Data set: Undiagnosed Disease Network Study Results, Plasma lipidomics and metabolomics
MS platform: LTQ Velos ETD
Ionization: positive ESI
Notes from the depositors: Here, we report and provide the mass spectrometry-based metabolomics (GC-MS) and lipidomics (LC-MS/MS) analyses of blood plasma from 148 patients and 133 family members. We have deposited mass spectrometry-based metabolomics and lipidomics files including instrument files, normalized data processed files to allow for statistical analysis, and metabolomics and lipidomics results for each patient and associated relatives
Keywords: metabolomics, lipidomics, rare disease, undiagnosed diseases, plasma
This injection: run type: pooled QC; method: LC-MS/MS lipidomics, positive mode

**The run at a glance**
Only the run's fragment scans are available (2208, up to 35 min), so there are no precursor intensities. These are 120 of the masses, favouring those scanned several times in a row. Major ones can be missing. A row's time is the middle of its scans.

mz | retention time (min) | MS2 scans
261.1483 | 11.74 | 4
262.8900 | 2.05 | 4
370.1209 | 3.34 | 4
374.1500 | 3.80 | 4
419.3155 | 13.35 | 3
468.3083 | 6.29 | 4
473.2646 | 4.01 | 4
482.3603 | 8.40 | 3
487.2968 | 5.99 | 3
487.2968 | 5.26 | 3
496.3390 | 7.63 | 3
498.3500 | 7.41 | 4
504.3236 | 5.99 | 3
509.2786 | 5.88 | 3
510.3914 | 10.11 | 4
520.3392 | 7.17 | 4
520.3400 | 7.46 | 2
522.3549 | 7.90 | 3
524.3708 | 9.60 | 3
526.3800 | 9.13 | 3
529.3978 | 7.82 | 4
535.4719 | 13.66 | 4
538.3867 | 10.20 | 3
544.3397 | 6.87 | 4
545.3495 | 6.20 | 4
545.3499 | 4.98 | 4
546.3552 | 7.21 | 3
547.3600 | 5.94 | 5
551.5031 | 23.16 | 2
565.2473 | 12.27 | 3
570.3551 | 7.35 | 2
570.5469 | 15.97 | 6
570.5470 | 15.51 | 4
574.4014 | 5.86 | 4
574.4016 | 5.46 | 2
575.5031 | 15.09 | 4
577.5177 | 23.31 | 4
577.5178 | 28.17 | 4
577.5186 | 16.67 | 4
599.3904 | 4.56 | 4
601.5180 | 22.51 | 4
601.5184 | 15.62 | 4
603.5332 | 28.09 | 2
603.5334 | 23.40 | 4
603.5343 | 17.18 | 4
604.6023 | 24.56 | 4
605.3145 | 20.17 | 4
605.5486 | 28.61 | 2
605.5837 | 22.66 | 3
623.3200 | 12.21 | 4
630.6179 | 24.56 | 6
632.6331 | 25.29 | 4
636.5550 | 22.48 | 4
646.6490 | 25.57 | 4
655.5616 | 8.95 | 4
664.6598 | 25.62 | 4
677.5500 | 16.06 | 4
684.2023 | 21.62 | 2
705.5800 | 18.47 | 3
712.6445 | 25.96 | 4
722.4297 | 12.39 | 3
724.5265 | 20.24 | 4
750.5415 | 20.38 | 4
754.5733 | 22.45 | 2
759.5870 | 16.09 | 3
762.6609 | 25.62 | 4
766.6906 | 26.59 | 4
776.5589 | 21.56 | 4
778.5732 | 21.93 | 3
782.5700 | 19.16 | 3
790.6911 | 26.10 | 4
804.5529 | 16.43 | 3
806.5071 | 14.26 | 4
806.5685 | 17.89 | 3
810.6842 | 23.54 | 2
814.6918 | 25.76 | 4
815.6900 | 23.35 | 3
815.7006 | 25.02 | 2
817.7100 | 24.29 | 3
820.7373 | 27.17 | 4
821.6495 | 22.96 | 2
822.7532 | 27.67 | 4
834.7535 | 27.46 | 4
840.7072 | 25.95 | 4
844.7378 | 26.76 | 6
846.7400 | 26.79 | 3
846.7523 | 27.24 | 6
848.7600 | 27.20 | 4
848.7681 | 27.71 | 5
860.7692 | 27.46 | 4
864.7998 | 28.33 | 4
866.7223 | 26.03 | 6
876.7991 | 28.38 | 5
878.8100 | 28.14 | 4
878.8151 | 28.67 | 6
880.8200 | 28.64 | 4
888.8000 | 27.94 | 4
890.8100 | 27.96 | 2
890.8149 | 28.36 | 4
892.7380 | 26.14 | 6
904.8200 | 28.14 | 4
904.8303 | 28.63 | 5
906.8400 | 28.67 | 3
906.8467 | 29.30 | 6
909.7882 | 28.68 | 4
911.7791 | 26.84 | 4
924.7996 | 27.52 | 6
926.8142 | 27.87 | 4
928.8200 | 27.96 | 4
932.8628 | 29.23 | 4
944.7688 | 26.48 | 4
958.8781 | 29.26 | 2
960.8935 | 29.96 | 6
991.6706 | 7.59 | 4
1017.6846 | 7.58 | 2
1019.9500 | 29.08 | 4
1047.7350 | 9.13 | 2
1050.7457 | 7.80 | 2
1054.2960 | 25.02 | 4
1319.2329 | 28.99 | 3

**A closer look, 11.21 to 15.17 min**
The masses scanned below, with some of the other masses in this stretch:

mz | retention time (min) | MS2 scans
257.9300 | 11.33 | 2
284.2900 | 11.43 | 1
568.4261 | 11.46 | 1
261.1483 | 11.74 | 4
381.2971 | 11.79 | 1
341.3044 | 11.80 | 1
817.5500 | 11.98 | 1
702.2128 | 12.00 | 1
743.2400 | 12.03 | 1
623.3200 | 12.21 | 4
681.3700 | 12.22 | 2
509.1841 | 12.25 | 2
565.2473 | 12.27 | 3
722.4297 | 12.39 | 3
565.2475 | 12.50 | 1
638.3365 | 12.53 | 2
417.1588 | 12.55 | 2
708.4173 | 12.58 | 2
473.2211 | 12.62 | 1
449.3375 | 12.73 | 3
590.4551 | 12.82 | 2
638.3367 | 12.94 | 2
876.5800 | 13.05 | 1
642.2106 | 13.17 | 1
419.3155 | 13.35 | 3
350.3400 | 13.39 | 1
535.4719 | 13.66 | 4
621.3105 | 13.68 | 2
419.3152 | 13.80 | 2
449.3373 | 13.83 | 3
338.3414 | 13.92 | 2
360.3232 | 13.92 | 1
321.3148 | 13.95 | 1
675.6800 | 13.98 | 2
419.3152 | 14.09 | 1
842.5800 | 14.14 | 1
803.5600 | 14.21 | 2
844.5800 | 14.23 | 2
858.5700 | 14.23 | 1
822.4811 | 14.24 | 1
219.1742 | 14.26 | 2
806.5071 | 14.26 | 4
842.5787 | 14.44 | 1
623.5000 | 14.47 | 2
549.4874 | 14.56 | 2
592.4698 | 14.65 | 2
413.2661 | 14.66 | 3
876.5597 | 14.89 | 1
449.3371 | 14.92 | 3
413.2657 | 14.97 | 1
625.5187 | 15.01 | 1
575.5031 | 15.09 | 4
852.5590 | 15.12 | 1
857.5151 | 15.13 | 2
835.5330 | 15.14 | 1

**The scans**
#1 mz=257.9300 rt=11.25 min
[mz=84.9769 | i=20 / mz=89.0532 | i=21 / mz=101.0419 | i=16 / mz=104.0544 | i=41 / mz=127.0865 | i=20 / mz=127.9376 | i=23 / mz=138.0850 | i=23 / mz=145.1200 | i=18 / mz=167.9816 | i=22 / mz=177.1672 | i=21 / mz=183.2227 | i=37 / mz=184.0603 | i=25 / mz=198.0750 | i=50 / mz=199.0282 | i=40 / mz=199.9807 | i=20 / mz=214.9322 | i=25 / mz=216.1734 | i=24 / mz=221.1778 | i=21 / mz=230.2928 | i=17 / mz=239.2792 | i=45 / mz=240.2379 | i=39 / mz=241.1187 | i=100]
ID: Not annotated.

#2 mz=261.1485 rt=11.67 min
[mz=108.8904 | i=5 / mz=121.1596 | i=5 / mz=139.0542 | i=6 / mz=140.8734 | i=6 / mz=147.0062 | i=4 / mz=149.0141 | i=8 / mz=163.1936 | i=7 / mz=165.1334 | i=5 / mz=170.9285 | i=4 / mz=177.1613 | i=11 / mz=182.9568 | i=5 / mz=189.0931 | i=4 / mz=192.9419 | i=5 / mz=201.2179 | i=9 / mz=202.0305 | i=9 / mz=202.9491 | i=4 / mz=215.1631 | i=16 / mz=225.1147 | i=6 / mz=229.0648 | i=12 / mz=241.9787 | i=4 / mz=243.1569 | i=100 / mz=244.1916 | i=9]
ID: Tentative composition C16H21O3+. A better scan would help confirm this. Some main peaks are unassigned, so the spectrum may be mixed.

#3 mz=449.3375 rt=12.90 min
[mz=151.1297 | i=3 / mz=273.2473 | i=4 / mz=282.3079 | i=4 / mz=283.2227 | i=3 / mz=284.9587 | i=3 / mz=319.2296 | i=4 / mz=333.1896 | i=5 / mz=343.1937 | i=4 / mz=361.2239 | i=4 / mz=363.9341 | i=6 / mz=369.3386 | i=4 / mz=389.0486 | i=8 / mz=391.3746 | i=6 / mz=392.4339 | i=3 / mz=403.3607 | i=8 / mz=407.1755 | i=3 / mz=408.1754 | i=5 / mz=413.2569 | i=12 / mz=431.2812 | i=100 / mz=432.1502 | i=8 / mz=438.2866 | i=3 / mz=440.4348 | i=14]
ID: Tentative composition C26H45N2O4+. A better scan would help confirm this. Some main peaks are unassigned, so the spectrum may be mixed.

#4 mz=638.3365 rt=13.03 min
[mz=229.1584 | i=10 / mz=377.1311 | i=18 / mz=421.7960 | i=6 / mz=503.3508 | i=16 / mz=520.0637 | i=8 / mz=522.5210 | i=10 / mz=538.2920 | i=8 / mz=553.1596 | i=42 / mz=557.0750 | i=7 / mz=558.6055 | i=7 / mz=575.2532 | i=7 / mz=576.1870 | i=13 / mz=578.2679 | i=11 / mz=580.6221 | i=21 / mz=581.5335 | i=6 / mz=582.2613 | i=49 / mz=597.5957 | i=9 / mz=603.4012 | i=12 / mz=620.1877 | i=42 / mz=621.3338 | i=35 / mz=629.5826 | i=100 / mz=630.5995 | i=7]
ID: Tentative composition C33H54NO7P2+. This ion alone may not settle the call. Some main peaks are unassigned, so the spectrum may be mixed.

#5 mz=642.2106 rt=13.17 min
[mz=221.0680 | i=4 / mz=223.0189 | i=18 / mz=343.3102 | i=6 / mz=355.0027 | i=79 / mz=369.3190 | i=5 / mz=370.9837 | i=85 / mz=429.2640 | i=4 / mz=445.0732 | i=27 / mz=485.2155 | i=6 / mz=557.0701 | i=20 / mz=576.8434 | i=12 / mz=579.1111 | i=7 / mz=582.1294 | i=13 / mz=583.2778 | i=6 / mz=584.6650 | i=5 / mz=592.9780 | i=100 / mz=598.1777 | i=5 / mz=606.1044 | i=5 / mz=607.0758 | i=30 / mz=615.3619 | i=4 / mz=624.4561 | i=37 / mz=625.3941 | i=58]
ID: Likely siloxane background ion. A better scan would help confirm this.

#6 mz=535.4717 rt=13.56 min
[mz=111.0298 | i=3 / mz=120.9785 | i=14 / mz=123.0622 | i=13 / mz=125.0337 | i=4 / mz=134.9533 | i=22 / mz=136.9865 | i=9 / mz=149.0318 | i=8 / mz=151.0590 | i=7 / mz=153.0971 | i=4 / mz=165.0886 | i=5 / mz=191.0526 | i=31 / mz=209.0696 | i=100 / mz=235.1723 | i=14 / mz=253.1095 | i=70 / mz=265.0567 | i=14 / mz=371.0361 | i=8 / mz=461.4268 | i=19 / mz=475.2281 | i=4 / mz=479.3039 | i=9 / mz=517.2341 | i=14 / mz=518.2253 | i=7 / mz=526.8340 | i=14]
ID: Ion formula C34H63O4+; adduct and structure open. A better scan would help confirm this. Some main peaks are unassigned, so the spectrum may be mixed.

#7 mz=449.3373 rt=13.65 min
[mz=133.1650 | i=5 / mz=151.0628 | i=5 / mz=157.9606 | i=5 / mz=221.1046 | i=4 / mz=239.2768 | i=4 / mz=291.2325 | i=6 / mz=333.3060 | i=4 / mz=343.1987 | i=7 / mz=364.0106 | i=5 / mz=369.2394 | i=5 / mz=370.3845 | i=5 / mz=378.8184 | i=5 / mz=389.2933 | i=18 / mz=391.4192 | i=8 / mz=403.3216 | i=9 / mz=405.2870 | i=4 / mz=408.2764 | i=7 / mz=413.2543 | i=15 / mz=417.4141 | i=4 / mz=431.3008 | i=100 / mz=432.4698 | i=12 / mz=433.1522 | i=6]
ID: Tentative composition C26H45N2O4+. A better scan would help confirm this.

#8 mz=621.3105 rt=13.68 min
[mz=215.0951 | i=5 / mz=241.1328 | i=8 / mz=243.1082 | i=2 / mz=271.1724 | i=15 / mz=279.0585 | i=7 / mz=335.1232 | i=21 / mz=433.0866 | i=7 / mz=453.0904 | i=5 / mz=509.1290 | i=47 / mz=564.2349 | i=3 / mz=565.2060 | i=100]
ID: Ion formula C33H51O7P2+; adduct and structure open. A better scan would help confirm this. Some main peaks are unassigned, so the spectrum may be mixed.

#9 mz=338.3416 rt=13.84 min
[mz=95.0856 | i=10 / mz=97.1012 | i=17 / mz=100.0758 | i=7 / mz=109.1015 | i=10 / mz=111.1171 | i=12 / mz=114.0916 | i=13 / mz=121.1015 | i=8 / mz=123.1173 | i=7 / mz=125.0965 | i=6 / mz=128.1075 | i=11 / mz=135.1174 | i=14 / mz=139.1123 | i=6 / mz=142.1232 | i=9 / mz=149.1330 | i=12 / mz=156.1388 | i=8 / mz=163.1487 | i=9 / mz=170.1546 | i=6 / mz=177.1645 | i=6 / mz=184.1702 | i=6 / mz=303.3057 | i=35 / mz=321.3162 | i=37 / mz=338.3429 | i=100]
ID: Lipid FA 22:1 amide (C22H43NO, [M+H]+), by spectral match. Double-bond position and branching are not determined. Compound class: fatty acid amide.
Fragment ions:
  97.1012 = C7H13+
  109.1015 = C8H13+
  111.1171 = C8H15+
  114.0916 = C6H12NO+
  121.1015 = C9H13+
  123.1173 = C9H15+
  128.1075 = C7H14NO+
  135.1174 = C10H15+
  139.1123 = C9H15O+
  142.1232 = C8H16NO+
  149.1330 = C11H17+
  156.1388 = C9H18NO+
  163.1487 = C12H19+
  170.1546 = C10H20NO+
  177.1645 = C13H21+
  184.1702 = C11H22NO+
  303.3057 = C22H39+ (H2O + NH3 lost)
  321.3162 = C22H41O+ (NH3 lost)
  338.3429 = precursor

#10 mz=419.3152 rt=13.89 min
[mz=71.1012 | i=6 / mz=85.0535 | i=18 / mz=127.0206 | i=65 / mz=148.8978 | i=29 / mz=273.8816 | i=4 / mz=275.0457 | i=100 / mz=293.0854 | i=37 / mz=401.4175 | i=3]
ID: Ion formula C26H43O4+; adduct and structure open. A better scan would help confirm this. Some main peaks are unassigned, so the spectrum may be mixed.

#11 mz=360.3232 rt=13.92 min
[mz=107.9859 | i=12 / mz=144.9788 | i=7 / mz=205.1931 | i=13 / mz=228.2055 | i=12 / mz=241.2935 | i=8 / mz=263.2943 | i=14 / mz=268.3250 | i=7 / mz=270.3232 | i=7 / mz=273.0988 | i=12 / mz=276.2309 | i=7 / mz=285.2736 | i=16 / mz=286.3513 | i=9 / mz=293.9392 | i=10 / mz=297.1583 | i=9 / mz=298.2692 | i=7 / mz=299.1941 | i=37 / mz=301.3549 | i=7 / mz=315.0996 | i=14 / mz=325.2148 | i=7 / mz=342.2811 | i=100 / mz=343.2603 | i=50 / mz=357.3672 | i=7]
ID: Appears at about the same time as scan 9, and the two masses fit one molecule, C22H43NO, as [M+H]+ there and [M+Na]+ here. So this ion is probably C22H43NNaO+.

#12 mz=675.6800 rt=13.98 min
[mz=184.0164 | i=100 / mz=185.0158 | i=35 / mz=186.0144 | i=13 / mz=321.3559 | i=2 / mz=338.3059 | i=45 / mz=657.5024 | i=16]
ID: Likely inorganic or metal-containing ion. A better scan would help confirm this.

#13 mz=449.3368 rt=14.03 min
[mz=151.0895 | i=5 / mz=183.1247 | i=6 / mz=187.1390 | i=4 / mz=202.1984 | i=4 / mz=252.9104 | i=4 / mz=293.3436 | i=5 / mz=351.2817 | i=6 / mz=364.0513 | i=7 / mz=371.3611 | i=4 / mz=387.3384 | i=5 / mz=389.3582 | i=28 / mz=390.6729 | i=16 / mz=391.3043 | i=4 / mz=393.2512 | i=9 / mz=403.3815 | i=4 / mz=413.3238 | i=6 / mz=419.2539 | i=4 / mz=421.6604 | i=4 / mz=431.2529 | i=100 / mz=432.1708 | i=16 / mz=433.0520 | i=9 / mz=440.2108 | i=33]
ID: Tentative composition C26H45N2O4+. A better scan would help confirm this. Some main peaks are unassigned, so the spectrum may be mixed.

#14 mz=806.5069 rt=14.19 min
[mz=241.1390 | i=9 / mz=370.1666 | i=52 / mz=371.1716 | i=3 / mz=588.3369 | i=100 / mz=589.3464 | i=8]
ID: Tentative composition C48H69N3NaO6+. A better scan would help confirm this.

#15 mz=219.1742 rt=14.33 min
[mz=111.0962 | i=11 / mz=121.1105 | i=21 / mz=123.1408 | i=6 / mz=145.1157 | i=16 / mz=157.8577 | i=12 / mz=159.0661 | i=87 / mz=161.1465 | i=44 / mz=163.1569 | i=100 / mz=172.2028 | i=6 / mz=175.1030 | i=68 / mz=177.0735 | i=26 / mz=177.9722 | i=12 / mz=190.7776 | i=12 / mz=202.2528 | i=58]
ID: Tentative composition C15H23O+. A better scan would help confirm this. Some main peaks are unassigned, so the spectrum may be mixed.

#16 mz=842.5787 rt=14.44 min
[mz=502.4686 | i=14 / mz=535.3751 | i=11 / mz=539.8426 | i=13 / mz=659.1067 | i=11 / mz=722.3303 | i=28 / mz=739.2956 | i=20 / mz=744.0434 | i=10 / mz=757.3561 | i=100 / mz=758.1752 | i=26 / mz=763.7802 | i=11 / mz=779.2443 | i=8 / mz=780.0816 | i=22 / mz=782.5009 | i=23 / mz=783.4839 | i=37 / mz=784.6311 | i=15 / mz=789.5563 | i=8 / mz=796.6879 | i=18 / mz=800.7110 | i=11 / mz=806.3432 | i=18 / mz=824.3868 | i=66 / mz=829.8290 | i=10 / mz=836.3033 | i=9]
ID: Tentative composition C50H76N5O6+. This ion alone may not settle the call. Some main peaks are unassigned, so the spectrum may be mixed.

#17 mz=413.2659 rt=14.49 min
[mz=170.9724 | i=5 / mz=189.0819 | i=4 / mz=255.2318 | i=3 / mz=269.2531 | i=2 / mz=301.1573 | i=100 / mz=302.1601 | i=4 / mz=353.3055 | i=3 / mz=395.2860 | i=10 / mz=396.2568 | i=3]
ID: Tentative composition C24H38NaO4+. This ion alone may not settle the call. Some main peaks are unassigned, so the spectrum may be mixed.

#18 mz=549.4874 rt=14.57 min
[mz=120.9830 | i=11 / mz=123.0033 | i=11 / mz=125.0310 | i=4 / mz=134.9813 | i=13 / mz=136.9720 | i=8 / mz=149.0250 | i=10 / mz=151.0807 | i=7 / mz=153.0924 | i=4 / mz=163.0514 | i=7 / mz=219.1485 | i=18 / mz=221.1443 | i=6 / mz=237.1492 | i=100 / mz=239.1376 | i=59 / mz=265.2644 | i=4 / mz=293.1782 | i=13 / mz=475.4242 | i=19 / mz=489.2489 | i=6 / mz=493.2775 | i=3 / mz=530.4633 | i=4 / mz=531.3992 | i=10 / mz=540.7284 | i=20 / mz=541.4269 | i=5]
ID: Ion formula C35H65O4+; adduct and structure open. A better scan would help confirm this. Some main peaks are unassigned, so the spectrum may be mixed.

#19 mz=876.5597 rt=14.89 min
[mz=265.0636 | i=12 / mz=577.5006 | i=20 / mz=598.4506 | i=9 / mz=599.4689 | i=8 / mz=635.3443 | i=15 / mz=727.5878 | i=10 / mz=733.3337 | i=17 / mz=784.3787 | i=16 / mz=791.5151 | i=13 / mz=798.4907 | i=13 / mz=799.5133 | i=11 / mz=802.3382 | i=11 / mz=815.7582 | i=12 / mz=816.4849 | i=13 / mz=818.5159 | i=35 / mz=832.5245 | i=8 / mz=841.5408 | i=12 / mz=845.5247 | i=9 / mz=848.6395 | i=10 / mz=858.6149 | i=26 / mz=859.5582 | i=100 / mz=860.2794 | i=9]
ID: Tentative composition C45H83NO13P+. A better scan would help confirm this.
Fragment ions:
  265.0636 = C13H14O4P+
  598.4506 = C30H64NO10+
  599.4689 = C38H63O5+
  635.3443 = C30H54NO11P+•
  798.4907 = C42H73NO11P+
  799.5133 = C43H76O11P+ (C2H7NO2 lost)
  818.5159 = C42H77NO12P+ (C3H6O lost)
  859.5582 = C45H82NO12P+•

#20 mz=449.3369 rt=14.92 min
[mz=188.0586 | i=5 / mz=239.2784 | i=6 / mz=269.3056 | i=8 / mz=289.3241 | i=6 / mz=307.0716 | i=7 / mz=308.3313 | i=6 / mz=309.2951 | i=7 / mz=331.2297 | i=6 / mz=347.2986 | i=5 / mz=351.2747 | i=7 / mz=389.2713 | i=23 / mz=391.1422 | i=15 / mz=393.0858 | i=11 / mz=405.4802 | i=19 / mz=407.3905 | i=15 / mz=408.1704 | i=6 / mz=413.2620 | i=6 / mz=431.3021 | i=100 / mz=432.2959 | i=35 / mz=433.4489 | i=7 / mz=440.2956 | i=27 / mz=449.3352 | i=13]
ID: Ion formula C26H45N2O4+; adduct and structure open. A better scan would help confirm this.

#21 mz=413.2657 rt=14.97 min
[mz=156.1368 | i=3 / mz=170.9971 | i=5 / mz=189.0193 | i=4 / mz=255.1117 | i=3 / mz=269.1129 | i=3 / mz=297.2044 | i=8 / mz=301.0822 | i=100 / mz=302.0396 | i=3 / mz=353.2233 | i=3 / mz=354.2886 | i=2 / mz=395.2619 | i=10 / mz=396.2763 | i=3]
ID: Tentative composition C24H38NaO4+. This ion alone may not settle the call. Some main peaks are unassigned, so the spectrum may be mixed.

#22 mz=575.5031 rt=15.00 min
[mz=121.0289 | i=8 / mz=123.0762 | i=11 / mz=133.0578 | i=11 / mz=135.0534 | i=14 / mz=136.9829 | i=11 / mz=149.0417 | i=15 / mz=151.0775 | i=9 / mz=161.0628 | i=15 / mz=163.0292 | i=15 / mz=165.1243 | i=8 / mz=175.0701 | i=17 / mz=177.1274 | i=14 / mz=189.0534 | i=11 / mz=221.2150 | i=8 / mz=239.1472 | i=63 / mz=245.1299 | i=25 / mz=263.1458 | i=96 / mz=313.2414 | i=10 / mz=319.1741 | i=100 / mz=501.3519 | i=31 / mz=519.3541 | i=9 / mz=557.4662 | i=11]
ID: Ion formula C37H67O4+; adduct and structure open. A better scan would help confirm this. Some main peaks are unassigned, so the spectrum may be mixed.

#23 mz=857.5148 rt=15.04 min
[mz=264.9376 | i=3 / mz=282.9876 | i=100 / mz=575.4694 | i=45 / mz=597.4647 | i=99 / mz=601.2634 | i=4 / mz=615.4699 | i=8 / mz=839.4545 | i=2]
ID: Tentative composition C43H79NaO13P+. A better scan would help confirm this.
Fragment ions:
  575.4694 = C36H63O5+

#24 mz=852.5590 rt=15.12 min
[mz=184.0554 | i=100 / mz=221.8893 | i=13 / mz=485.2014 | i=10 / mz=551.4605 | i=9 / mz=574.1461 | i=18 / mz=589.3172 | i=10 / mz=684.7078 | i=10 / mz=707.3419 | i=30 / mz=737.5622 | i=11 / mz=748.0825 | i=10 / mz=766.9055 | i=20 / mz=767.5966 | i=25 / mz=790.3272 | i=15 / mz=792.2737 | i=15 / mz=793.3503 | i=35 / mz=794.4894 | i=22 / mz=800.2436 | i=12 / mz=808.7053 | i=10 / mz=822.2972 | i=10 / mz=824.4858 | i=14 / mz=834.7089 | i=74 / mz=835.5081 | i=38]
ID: Tentative composition C43H83NO13P+. This ion alone may not settle the call. Some main peaks are unassigned, so the spectrum may be mixed.

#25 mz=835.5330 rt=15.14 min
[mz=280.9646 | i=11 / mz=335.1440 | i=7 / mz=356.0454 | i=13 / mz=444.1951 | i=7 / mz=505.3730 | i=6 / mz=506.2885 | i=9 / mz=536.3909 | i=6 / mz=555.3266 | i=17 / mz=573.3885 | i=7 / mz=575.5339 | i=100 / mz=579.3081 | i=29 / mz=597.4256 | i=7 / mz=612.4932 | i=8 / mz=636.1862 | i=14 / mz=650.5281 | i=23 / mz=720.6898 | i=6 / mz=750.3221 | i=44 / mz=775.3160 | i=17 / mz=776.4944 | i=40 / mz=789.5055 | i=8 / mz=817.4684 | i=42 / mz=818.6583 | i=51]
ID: Tentative composition C48H76NaO10+. A better scan would help confirm this.

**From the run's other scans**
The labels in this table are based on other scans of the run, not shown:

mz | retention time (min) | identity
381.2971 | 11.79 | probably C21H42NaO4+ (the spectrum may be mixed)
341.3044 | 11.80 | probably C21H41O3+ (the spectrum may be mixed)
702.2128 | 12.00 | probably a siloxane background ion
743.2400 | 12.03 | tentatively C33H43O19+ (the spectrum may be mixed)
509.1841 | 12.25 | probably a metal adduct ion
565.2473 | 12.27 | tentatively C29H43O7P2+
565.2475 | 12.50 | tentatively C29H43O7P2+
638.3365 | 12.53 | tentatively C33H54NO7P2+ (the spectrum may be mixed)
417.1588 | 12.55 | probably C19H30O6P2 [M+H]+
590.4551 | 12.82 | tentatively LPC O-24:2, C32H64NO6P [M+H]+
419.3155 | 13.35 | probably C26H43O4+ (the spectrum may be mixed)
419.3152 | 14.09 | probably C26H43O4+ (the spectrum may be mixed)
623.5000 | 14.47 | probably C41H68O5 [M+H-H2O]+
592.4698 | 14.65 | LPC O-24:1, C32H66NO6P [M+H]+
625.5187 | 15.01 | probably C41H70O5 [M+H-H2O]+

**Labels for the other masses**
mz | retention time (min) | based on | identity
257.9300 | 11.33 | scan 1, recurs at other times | unlabelled (perhaps background, or a peak's tail)
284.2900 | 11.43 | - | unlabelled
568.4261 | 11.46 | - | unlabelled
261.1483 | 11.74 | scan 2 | tentatively C16H21O3+ (the spectrum may be mixed)
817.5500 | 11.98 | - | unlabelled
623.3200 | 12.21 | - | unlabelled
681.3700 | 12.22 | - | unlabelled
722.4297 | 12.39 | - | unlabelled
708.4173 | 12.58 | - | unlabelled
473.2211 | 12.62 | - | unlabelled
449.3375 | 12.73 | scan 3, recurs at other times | tentatively C26H45N2O4+ (the spectrum may be mixed) (perhaps background, or a peak's tail)
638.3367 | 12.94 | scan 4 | tentatively C33H54NO7P2+ (the spectrum may be mixed)
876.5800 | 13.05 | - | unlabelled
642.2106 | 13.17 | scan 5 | probably a siloxane background ion
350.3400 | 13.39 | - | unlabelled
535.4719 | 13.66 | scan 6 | probably C34H63O4+ (the spectrum may be mixed)
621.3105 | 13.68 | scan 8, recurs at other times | probably C33H51O7P2+ (the spectrum may be mixed) (perhaps background, or a peak's tail)
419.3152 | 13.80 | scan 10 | probably C26H43O4+ (the spectrum may be mixed)
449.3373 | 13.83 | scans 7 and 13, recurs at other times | tentatively C26H45N2O4+ (perhaps background, or a peak's tail)
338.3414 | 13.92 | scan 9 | putatively FA 22:1 amide, C22H43NO [M+H]+, usually a lab contaminant
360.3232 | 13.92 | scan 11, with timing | probably [M+Na]+ of the molecule that gives 338.3414 (putatively FA 22:1 amide), usually a lab contaminant
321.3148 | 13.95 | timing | probably [M+H-NH3]+ of the molecule that gives 338.3414 (putatively FA 22:1 amide), usually a lab contaminant
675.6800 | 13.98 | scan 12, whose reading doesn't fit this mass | unlabelled
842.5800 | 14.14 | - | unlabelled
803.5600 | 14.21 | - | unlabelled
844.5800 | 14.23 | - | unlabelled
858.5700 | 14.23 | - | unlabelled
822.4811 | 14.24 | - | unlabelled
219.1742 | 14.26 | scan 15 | tentatively C15H23O+ (the spectrum may be mixed)
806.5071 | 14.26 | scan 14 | tentatively C48H69N3NaO6+
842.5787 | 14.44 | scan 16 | tentatively C50H76N5O6+ (the spectrum may be mixed)
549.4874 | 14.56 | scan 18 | probably C35H65O4+ (the spectrum may be mixed)
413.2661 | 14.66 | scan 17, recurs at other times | tentatively C24H38NaO4+ (the spectrum may be mixed) (perhaps background, or a peak's tail)
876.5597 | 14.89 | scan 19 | tentatively C45H83NO13P+
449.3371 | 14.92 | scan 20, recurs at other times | probably C26H45N2O4+ (perhaps background, or a peak's tail)
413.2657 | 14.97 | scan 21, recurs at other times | tentatively C24H38NaO4+ (the spectrum may be mixed) (perhaps background, or a peak's tail)
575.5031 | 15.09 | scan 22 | probably C37H67O4+ (the spectrum may be mixed)
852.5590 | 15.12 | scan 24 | tentatively C43H83NO13P+ (the spectrum may be mixed)
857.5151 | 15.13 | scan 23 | tentatively C43H79NaO13P+
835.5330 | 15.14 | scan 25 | tentatively C48H76NaO10+

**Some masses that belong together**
- At 13.92 min, 3 masses probably come from one molecule, putatively FA 22:1 amide (C22H43NO), usually a lab contaminant: 338.3414 [M+H]+, 360.3232 [M+Na]+ and 321.3148 [M+H-NH3]+.